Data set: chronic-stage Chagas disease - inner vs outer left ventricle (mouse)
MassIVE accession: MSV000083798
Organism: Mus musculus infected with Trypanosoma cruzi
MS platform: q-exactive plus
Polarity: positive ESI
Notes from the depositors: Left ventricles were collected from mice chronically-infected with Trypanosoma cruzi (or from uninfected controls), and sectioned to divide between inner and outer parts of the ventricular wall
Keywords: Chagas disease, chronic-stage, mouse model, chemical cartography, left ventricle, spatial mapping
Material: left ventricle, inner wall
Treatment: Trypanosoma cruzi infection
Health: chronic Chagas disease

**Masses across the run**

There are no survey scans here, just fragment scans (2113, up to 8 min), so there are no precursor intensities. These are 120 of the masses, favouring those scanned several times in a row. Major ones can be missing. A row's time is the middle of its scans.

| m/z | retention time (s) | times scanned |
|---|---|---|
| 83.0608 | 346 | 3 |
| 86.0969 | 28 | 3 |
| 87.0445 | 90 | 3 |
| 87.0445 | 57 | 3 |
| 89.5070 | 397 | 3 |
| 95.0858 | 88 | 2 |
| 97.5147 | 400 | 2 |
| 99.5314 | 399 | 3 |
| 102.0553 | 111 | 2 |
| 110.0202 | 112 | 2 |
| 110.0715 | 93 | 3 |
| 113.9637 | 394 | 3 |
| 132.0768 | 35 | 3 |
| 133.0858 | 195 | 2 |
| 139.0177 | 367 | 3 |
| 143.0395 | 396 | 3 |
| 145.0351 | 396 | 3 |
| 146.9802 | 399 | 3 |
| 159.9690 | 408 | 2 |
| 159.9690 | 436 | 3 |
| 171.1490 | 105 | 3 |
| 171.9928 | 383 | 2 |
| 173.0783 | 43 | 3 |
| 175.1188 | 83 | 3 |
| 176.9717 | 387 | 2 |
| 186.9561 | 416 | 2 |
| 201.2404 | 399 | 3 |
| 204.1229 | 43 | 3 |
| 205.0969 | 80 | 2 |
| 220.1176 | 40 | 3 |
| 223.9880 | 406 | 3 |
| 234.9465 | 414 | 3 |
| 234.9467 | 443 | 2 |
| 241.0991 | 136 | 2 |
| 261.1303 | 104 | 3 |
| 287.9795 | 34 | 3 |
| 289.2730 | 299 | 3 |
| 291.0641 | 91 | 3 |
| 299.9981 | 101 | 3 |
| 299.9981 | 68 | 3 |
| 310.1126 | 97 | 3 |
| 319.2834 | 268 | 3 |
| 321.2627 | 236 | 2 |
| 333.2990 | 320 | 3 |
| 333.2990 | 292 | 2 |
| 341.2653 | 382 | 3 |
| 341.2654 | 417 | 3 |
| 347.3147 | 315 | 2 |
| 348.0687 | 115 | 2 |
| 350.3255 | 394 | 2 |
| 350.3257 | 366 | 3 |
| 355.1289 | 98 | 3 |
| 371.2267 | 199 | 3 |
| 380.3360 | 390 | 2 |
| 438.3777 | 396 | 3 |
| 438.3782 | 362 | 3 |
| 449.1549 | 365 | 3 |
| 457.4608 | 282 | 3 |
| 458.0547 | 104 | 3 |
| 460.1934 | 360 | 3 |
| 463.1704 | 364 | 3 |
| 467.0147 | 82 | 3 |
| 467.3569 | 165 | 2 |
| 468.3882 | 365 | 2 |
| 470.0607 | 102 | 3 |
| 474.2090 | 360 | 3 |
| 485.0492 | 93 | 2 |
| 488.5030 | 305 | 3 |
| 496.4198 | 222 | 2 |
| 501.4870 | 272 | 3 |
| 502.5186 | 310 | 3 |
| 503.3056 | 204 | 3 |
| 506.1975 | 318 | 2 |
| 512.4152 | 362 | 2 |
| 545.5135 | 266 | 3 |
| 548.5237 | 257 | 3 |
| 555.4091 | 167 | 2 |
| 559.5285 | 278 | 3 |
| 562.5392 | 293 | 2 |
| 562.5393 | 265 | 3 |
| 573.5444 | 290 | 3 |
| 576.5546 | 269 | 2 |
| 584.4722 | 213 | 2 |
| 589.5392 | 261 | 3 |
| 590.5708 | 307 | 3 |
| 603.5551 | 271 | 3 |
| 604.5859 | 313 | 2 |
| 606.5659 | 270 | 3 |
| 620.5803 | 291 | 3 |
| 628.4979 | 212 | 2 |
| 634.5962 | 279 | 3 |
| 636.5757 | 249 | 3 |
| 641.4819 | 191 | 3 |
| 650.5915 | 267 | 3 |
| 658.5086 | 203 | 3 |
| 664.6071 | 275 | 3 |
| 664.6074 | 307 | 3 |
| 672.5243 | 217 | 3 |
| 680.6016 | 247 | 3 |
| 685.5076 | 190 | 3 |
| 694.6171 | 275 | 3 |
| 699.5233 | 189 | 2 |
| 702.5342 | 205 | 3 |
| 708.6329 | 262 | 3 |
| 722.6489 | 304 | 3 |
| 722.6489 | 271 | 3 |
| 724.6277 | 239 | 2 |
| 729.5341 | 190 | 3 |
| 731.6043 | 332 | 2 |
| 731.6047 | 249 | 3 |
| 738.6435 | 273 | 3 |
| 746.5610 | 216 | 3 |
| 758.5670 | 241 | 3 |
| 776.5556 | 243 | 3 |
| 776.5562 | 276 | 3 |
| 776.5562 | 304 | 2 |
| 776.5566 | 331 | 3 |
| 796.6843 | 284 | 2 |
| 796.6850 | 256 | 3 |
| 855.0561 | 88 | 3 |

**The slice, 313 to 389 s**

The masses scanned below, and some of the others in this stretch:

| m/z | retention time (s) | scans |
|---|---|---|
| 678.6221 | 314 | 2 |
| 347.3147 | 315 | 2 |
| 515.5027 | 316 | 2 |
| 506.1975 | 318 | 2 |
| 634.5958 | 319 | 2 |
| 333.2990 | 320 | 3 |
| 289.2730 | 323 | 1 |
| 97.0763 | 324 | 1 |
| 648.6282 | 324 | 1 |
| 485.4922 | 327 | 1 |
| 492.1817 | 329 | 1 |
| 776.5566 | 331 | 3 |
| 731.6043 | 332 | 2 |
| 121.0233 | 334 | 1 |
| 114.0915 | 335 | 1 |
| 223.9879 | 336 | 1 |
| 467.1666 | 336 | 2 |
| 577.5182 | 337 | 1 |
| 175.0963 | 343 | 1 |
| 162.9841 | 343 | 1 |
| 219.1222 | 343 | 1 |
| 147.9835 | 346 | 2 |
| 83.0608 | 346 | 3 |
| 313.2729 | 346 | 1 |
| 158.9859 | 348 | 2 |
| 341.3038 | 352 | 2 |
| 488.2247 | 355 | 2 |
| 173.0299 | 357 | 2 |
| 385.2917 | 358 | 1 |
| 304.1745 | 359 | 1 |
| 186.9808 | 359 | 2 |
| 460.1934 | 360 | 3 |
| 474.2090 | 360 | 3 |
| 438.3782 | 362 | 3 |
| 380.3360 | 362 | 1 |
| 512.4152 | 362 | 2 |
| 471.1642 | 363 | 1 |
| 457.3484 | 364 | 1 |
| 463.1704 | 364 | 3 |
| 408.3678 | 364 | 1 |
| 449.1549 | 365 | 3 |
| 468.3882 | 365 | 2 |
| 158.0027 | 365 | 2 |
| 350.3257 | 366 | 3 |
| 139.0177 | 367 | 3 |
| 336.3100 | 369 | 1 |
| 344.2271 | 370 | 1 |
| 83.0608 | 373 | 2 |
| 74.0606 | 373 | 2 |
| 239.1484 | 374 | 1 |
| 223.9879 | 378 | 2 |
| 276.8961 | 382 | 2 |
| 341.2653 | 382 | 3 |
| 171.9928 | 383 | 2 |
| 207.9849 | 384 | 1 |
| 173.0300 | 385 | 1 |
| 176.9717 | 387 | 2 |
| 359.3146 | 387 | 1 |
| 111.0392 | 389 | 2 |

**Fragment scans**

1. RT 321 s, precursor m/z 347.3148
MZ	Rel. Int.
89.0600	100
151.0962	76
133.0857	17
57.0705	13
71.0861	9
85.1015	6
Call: Ion C20H43O4+, likely [M+H]+ of C20H42O4; structure open. Class: Organooxygen compounds.
Annotated peaks: 151.0962 C6H15O4+; 85.1015 C6H13+; 71.0861 C5H11+; 57.0705 C4H9+
Possible structures for C20H42O4 [M+H]+ (probability): 2-[2-(2-tetradecoxyethoxy)ethoxy]ethanol, CCCCCCCCCCCCCCOCCOCCOCCO (0.63); none of these (0.37)

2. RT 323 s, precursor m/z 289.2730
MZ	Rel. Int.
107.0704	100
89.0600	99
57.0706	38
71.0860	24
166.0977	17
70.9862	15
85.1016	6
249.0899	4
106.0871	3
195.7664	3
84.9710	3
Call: Ion C17H37O3+, likely [M+H]+ of C17H36O3; structure open. Class: Organooxygen compounds.
Annotated peaks: 107.0704 C4H11O3+; 85.1016 C6H13+; 71.0860 C5H11+; 57.0706 C4H9+
Possible structures for C17H36O3 [M+H]+ (probability): 2-(2-tridecoxyethoxy)ethanol, CCCCCCCCCCCCCOCCOCCO (0.27); none of these (0.73)

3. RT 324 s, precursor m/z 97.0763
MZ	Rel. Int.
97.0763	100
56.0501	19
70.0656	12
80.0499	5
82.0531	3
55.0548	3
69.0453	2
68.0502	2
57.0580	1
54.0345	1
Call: Ion formula C5H9N2+; adduct and structure open.
Annotated peaks: 97.0763 C5H9N2+ precursor; 80.0499 C5H6N+ (NH3 lost); 70.0656 C4H8N+ (HCN lost); 69.0453 C3H5N2+ (C2H4 lost); 68.0502 C4H6N+ (CH3N lost); 56.0501 C3H6N+ (C2H3N lost); 55.0548 C4H7+ (CH2N2 lost); 54.0345 C3H4N+ (C2H5N lost)

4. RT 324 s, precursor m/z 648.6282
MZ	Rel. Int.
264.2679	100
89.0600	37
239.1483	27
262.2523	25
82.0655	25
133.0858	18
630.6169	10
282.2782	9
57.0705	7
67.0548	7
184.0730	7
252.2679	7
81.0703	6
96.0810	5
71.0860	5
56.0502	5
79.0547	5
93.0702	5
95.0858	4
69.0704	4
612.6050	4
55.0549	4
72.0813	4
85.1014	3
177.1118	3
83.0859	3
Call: Lipid: Cer 18:1;O2/24:1 (C42H81NO3, [M+H]+).
Annotated peaks: 630.6169 C42H80NO2+ (H2O lost); 264.2679 C18H34N+; 262.2523 C18H32N+; 252.2679 C17H34N+; 96.0810 C6H10N+; 95.0858 C7H11+; 93.0702 C7H9+; 82.0655 C5H8N+; 81.0703 C6H9+; 79.0547 C6H7+; 71.0860 C5H11+; 67.0548 C5H7+; 57.0705 C4H9+; 56.0502 C3H6N+

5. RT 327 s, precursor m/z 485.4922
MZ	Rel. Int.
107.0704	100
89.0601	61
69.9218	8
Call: C31H65O3+ fits the precursor's mass; [M+H]+ of C31H64O3. Structure not assigned.
Annotated peaks: 107.0704 C4H11O3+

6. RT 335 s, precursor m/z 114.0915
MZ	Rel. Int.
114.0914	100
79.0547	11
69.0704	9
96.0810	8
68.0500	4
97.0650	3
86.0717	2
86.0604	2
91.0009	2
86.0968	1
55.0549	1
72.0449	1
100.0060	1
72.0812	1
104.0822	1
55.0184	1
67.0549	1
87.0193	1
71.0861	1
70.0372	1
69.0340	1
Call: Ion formula C6H12NO+; adduct and structure open.
Annotated peaks: 114.0914 C6H12NO+ precursor; 97.0650 C6H9O+ (NH3 lost); 96.0810 C6H10N+ (H2O lost); 86.0968 C5H12N+ (CO lost); 86.0604 C4H8NO+ (C2H4 lost); 79.0547 C6H7+ (H2O + NH3 lost); 72.0812 C4H10N+ (C2H2O lost); 72.0449 C3H6NO+ (C3H6 lost); 71.0861 C5H11+ (HNCO lost); 69.0704 C5H9+ (CH3NO lost); 69.0340 C4H5O+ (C2H7N lost); 68.0500 C4H6N+ (C2H6O lost); 67.0549 C5H7+ (CH5NO lost); 55.0549 C4H7+ (C2H5NO lost); 55.0184 C3H3O+ (C3H9N lost)

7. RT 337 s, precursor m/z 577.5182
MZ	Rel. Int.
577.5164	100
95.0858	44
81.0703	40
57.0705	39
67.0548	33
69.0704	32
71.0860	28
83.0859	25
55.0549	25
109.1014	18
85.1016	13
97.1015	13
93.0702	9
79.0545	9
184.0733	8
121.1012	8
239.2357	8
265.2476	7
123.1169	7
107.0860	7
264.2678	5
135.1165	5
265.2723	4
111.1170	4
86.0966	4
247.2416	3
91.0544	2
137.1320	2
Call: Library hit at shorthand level: DG 34:1 | C37H70O5 | [M+H-H2O]+.
Annotated peaks: 577.5164 C37H69O4+ precursor; 247.2416 C18H31+; 137.1320 C10H17+; 135.1165 C10H15+; 123.1169 C9H15+; 121.1012 C9H13+; 111.1170 C8H15+; 109.1014 C8H13+; 107.0860 C8H11+; 97.1015 C7H13+; 95.0858 C7H11+; 93.0702 C7H9+; 85.1016 C6H13+; 83.0859 C6H11+; 81.0703 C6H9+; 79.0545 C6H7+; 71.0860 C5H11+; 69.0704 C5H9+; 67.0548 C5H7+; 57.0705 C4H9+; 55.0549 C4H7+

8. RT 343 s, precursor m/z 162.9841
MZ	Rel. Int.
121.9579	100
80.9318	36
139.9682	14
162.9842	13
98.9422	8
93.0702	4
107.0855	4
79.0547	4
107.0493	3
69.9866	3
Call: Reads as inorganic or metal-containing ion.

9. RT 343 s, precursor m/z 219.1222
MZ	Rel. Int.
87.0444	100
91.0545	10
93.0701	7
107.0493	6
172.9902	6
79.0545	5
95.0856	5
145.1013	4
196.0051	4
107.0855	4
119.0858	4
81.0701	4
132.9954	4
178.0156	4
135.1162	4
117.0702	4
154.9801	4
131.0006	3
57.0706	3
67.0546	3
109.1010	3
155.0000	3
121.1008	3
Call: Ion formula C10H19O5+; adduct and structure open.
Annotated peaks: 119.0858 C9H11+; 107.0855 C8H11+; 107.0493 C7H7O+; 95.0856 C7H11+; 93.0701 C7H9+; 91.0545 C7H7+; 87.0444 C4H7O2+; 81.0701 C6H9+; 79.0545 C6H7+

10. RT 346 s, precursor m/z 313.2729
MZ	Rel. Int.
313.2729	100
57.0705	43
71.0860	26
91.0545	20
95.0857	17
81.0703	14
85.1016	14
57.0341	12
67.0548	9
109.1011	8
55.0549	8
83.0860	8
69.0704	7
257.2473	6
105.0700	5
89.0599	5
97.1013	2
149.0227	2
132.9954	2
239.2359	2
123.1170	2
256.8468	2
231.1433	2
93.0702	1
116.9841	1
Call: Lipid MG 16:0 (C19H38O4, [M+H-H2O]+); chains and positions are not fixed.
Annotated peaks: 313.2729 C19H37O3+ precursor; 257.2473 C16H33O2+ (C3H4O lost); 123.1170 C9H15+; 109.1011 C8H13+; 105.0700 C8H9+; 97.1013 C7H13+; 95.0857 C7H11+; 91.0545 C7H7+; 85.1016 C6H13+; 83.0860 C6H11+; 81.0703 C6H9+; 71.0860 C5H11+; 69.0704 C5H9+; 67.0548 C5H7+; 57.0705 C4H9+; 57.0341 C3H5O+; 55.0549 C4H7+

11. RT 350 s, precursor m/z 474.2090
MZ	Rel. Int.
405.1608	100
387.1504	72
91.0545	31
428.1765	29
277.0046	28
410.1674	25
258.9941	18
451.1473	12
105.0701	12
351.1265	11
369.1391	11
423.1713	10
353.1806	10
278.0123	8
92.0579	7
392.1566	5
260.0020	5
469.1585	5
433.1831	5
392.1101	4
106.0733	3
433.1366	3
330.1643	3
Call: Small ions: 105.0701 C8H9+, 91.0545 C7H7+. No formula scored well. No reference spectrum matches.

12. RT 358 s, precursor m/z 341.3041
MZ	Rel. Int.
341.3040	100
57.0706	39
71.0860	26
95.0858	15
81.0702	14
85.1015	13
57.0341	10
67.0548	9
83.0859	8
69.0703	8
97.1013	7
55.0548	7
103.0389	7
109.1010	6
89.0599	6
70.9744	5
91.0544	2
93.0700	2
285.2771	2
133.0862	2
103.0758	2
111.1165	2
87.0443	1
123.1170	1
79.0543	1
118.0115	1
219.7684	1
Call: Ion formula C21H41O3+; adduct and structure open.
Annotated peaks: 341.3040 C21H41O3+ precursor; 111.1165 C8H15+; 109.1010 C8H13+; 103.0758 C5H11O2+; 103.0389 C4H7O3+; 97.1013 C7H13+; 95.0858 C7H11+; 93.0700 C7H9+; 91.0544 C7H7+; 85.1015 C6H13+; 83.0859 C6H11+; 81.0702 C6H9+; 71.0860 C5H11+; 69.0703 C5H9+; 67.0548 C5H7+; 57.0706 C4H9+; 57.0341 C3H5O+; 55.0548 C4H7+

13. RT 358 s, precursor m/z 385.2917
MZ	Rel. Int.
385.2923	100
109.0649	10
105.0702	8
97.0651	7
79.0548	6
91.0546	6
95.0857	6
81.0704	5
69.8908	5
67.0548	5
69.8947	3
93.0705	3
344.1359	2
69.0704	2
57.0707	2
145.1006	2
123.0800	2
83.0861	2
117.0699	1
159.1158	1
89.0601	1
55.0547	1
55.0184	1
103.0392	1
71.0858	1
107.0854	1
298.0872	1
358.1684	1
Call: Ion C20H42NaO5+, likely [M+Na]+ of C20H42O5; structure open. Another ion of the same compound would help confirm this.
Annotated peaks: 385.2923 C20H42NaO5+ precursor; 145.1006 C11H13+; 123.0800 C8H11O+; 117.0699 C9H9+; 109.0649 C7H9O+; 107.0854 C8H11+; 105.0702 C8H9+; 103.0392 C4H7O3+; 97.0651 C6H9O+; 95.0857 C7H11+; 93.0705 C7H9+; 91.0546 C7H7+; 83.0861 C6H11+; 81.0704 C6H9+; 79.0548 C6H7+; 71.0858 C5H11+; 69.0704 C5H9+; 67.0548 C5H7+; 57.0707 C4H9+; 55.0547 C4H7+; 55.0184 C3H3O+

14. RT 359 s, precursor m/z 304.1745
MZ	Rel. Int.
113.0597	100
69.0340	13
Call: [M+NH4]+ of C14H22O6; best candidate, uncertain: C=C(C)C(=O)OCCOCCOCCOC(=O)C(=C)C. Class: Carboxylic acids and derivatives.
Annotated peaks: 113.0597 C6H9O2+; 69.0340 C4H5O+
Possible structures for C14H22O6 [M+NH4]+ (probability): C=C(C)C(=O)OCCOCCOCCOC(=O)C(=C)C (0.69); none of these (0.31)

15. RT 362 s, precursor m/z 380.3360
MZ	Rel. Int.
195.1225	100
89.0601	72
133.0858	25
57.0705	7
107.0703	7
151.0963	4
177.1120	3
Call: Appears at about the same time as scan 13, and together they fit one molecule, C20H42O5, as [M+Na]+ there and [M+NH4]+ here. [M+NH4]+ of C20H42O5; a weak lead is 3,6,9,12-Tetraoxatetracosan-1-ol, CCCCCCCCCCCCOCCOCCOCCOCCO or something close to it. Class: Organooxygen compounds.
Annotated peaks: 195.1225 C8H19O5+; 107.0703 C4H11O3+; 57.0705 C4H9+

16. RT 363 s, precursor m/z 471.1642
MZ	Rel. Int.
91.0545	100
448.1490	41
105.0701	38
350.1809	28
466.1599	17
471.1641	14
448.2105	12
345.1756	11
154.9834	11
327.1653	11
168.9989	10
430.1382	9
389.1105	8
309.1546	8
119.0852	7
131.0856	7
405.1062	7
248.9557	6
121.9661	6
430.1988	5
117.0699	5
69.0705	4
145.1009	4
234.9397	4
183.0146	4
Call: Small ions: 131.0856 C10H11+, 119.0852 C9H11+, 117.0699 C9H9+, 105.0701 C8H9+, 91.0545 C7H7+. No formula scored well. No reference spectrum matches.

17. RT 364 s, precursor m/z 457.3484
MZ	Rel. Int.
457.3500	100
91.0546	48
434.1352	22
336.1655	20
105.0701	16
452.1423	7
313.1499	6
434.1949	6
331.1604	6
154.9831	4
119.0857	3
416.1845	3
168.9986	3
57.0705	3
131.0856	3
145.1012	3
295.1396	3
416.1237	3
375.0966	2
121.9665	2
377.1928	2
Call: Tentative composition C24H50NaO6+. Another ion of the same compound would help confirm this.

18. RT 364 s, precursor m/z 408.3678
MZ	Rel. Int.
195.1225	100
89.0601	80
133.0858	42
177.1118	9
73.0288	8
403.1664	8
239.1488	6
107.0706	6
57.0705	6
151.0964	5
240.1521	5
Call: Ion C22H50NO5+, likely [M+NH4]+ of C22H46O5; structure open. Class: Organooxygen compounds.
Annotated peaks: 195.1225 C8H19O5+; 151.0964 C6H15O4+; 107.0706 C4H11O3+; 73.0288 C3H5O2+; 57.0705 C4H9+
Possible structures for C22H46O5 [M+NH4]+ (probability): 2-[2-[2-(2-tetradecoxyethoxy)ethoxy]ethoxy]ethanol, CCCCCCCCCCCCCCOCCOCCOCCOCCO (0.54); none of these (0.46)

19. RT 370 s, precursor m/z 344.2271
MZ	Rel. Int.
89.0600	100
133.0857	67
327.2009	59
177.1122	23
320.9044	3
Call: [M+NH4]+ of C14H30O8: heptaethylene glycol, OCCOCCOCCOCCOCCOCCOCCO, or an isomer much like it. Class: Organooxygen compounds.
Annotated peaks: 327.2009 C14H31O8+ (NH3 lost); 89.0600 C4H9O2+
Possible structures for C14H30O8 [M+NH4]+ (probability): heptaethylene glycol, OCCOCCOCCOCCOCCOCCOCCO (0.47); none of these (0.53)

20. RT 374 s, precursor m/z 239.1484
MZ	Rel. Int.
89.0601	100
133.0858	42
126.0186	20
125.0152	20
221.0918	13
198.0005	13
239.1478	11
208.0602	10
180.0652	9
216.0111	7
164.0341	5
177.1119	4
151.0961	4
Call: [M+H]+ of C10H22O6; best candidate, uncertain: pentaethylene glycol, OCCOCCOCCOCCOCCO.
Annotated peaks: 239.1478 C10H23O6+ precursor; 89.0601 C4H9O2+
Possible structures for C10H22O6 [M+H]+ (probability): pentaethylene glycol, OCCOCCOCCOCCOCCO (0.53); 4-[2-[2-(2-hydroxyethoxy)ethoxy]ethoxy]butane-1,3-diol, OCCOCCOCCOCC(O)CCO (0.03); none of these (0.44)

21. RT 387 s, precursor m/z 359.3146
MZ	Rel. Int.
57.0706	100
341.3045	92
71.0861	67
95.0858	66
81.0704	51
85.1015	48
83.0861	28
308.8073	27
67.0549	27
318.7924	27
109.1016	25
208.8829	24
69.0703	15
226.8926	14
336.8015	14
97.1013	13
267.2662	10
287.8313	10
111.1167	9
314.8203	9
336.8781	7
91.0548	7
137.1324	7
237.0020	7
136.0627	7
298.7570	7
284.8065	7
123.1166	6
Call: Ion C21H43O4+, likely [M+H]+ of C21H42O4; structure open. Class: Glycerolipids.
Annotated peaks: 341.3045 C21H41O3+ (H2O lost); 137.1324 C10H17+; 123.1166 C9H15+; 111.1167 C8H15+; 109.1016 C8H13+; 97.1013 C7H13+; 95.0858 C7H11+; 91.0548 C7H7+; 85.1015 C6H13+; 83.0861 C6H11+; 81.0704 C6H9+; 71.0861 C5H11+; 69.0703 C5H9+; 67.0549 C5H7+; 57.0706 C4H9+

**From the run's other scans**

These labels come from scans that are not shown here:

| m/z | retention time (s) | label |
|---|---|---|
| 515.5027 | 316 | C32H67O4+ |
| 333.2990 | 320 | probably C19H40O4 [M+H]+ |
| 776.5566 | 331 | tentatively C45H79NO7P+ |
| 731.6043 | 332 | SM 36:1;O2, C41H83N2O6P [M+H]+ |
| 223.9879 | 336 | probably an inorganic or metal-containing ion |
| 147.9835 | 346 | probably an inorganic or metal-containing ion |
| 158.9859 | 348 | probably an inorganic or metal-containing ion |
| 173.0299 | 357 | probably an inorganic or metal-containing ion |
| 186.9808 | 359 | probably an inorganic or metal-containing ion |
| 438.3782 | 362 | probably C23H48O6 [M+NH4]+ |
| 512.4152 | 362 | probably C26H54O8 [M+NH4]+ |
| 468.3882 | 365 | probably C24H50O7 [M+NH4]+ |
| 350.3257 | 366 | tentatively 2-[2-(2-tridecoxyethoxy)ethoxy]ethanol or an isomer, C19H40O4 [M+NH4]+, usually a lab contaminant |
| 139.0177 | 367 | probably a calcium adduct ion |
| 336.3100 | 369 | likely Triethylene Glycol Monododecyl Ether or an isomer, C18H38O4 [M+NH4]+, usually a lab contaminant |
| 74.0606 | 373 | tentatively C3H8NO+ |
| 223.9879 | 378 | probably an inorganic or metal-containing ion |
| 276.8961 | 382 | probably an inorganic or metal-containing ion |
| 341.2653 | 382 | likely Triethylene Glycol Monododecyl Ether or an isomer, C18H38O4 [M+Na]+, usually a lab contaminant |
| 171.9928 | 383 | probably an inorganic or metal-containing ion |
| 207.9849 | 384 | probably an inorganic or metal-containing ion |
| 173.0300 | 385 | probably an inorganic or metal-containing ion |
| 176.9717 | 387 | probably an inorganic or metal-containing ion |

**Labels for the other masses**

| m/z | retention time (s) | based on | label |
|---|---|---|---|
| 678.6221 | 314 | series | probably an ethoxylated polymer, in a series with steps of C2H4O |
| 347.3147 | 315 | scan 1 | probably C20H42O4 [M+H]+ |
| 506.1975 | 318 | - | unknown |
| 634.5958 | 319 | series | probably an ethoxylated polymer, in a series with steps of C2H4O |
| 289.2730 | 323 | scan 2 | probably C17H36O3 [M+H]+ |
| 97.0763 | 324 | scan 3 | C5H9N2+ |
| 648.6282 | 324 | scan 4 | Cer 18:1;O2/24:1, C42H81NO3 [M+H]+ |
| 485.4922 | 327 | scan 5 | probably C31H64O3 [M+H]+ |
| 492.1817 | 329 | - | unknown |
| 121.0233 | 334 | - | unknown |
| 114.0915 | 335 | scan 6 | C6H12NO+ |
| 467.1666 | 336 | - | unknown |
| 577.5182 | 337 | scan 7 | putatively DG 34:1, C37H70O5 [M+H-H2O]+ |
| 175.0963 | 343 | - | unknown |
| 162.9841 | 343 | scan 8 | probably an inorganic or metal-containing ion |
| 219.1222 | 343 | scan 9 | C10H19O5+ |
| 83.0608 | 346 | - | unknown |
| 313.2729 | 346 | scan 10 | MG 16:0, C19H38O4 [M+H-H2O]+ |
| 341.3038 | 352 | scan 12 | C21H41O3+ |
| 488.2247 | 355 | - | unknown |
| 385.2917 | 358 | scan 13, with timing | probably [M+Na]+ of the molecule that gives 380.3360 (tentatively 3,6,9,12-Tetraoxatetracosan-1-ol or an isomer), usually a lab contaminant |
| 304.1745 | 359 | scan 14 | tentatively C=C(C)C(=O)OCCOCCOCCOC(=O)C(=C)C, C14H22O6 [M+NH4]+, usually a lab contaminant |
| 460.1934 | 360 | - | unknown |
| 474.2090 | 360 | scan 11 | unknown |
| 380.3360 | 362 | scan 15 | tentatively 3,6,9,12-Tetraoxatetracosan-1-ol or an isomer, C20H42O5 [M+NH4]+, usually a lab contaminant |
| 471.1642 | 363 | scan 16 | unknown |
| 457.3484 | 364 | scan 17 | tentatively C24H50NaO6+ |
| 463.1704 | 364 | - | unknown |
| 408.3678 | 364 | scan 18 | probably C22H46O5 [M+NH4]+ |
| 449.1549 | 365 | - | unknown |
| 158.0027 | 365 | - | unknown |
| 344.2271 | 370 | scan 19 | heptaethylene glycol or an isomer, C14H30O8 [M+NH4]+, usually a lab contaminant |
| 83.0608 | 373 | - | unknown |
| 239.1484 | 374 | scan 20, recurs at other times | tentatively pentaethylene glycol, C10H22O6 [M+H]+, usually a lab contaminant (perhaps background, or a peak's tail) |
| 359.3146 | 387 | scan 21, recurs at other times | probably C21H42O4 [M+H]+ (perhaps background, or a peak's tail) |
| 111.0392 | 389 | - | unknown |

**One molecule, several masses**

- At 362 s, 2 masses probably come from one molecule, tentatively 3,6,9,12-Tetraoxatetracosan-1-ol or an isomer (C20H42O5), usually a lab contaminant: 380.3360 [M+NH4]+ and 385.2917 [M+Na]+.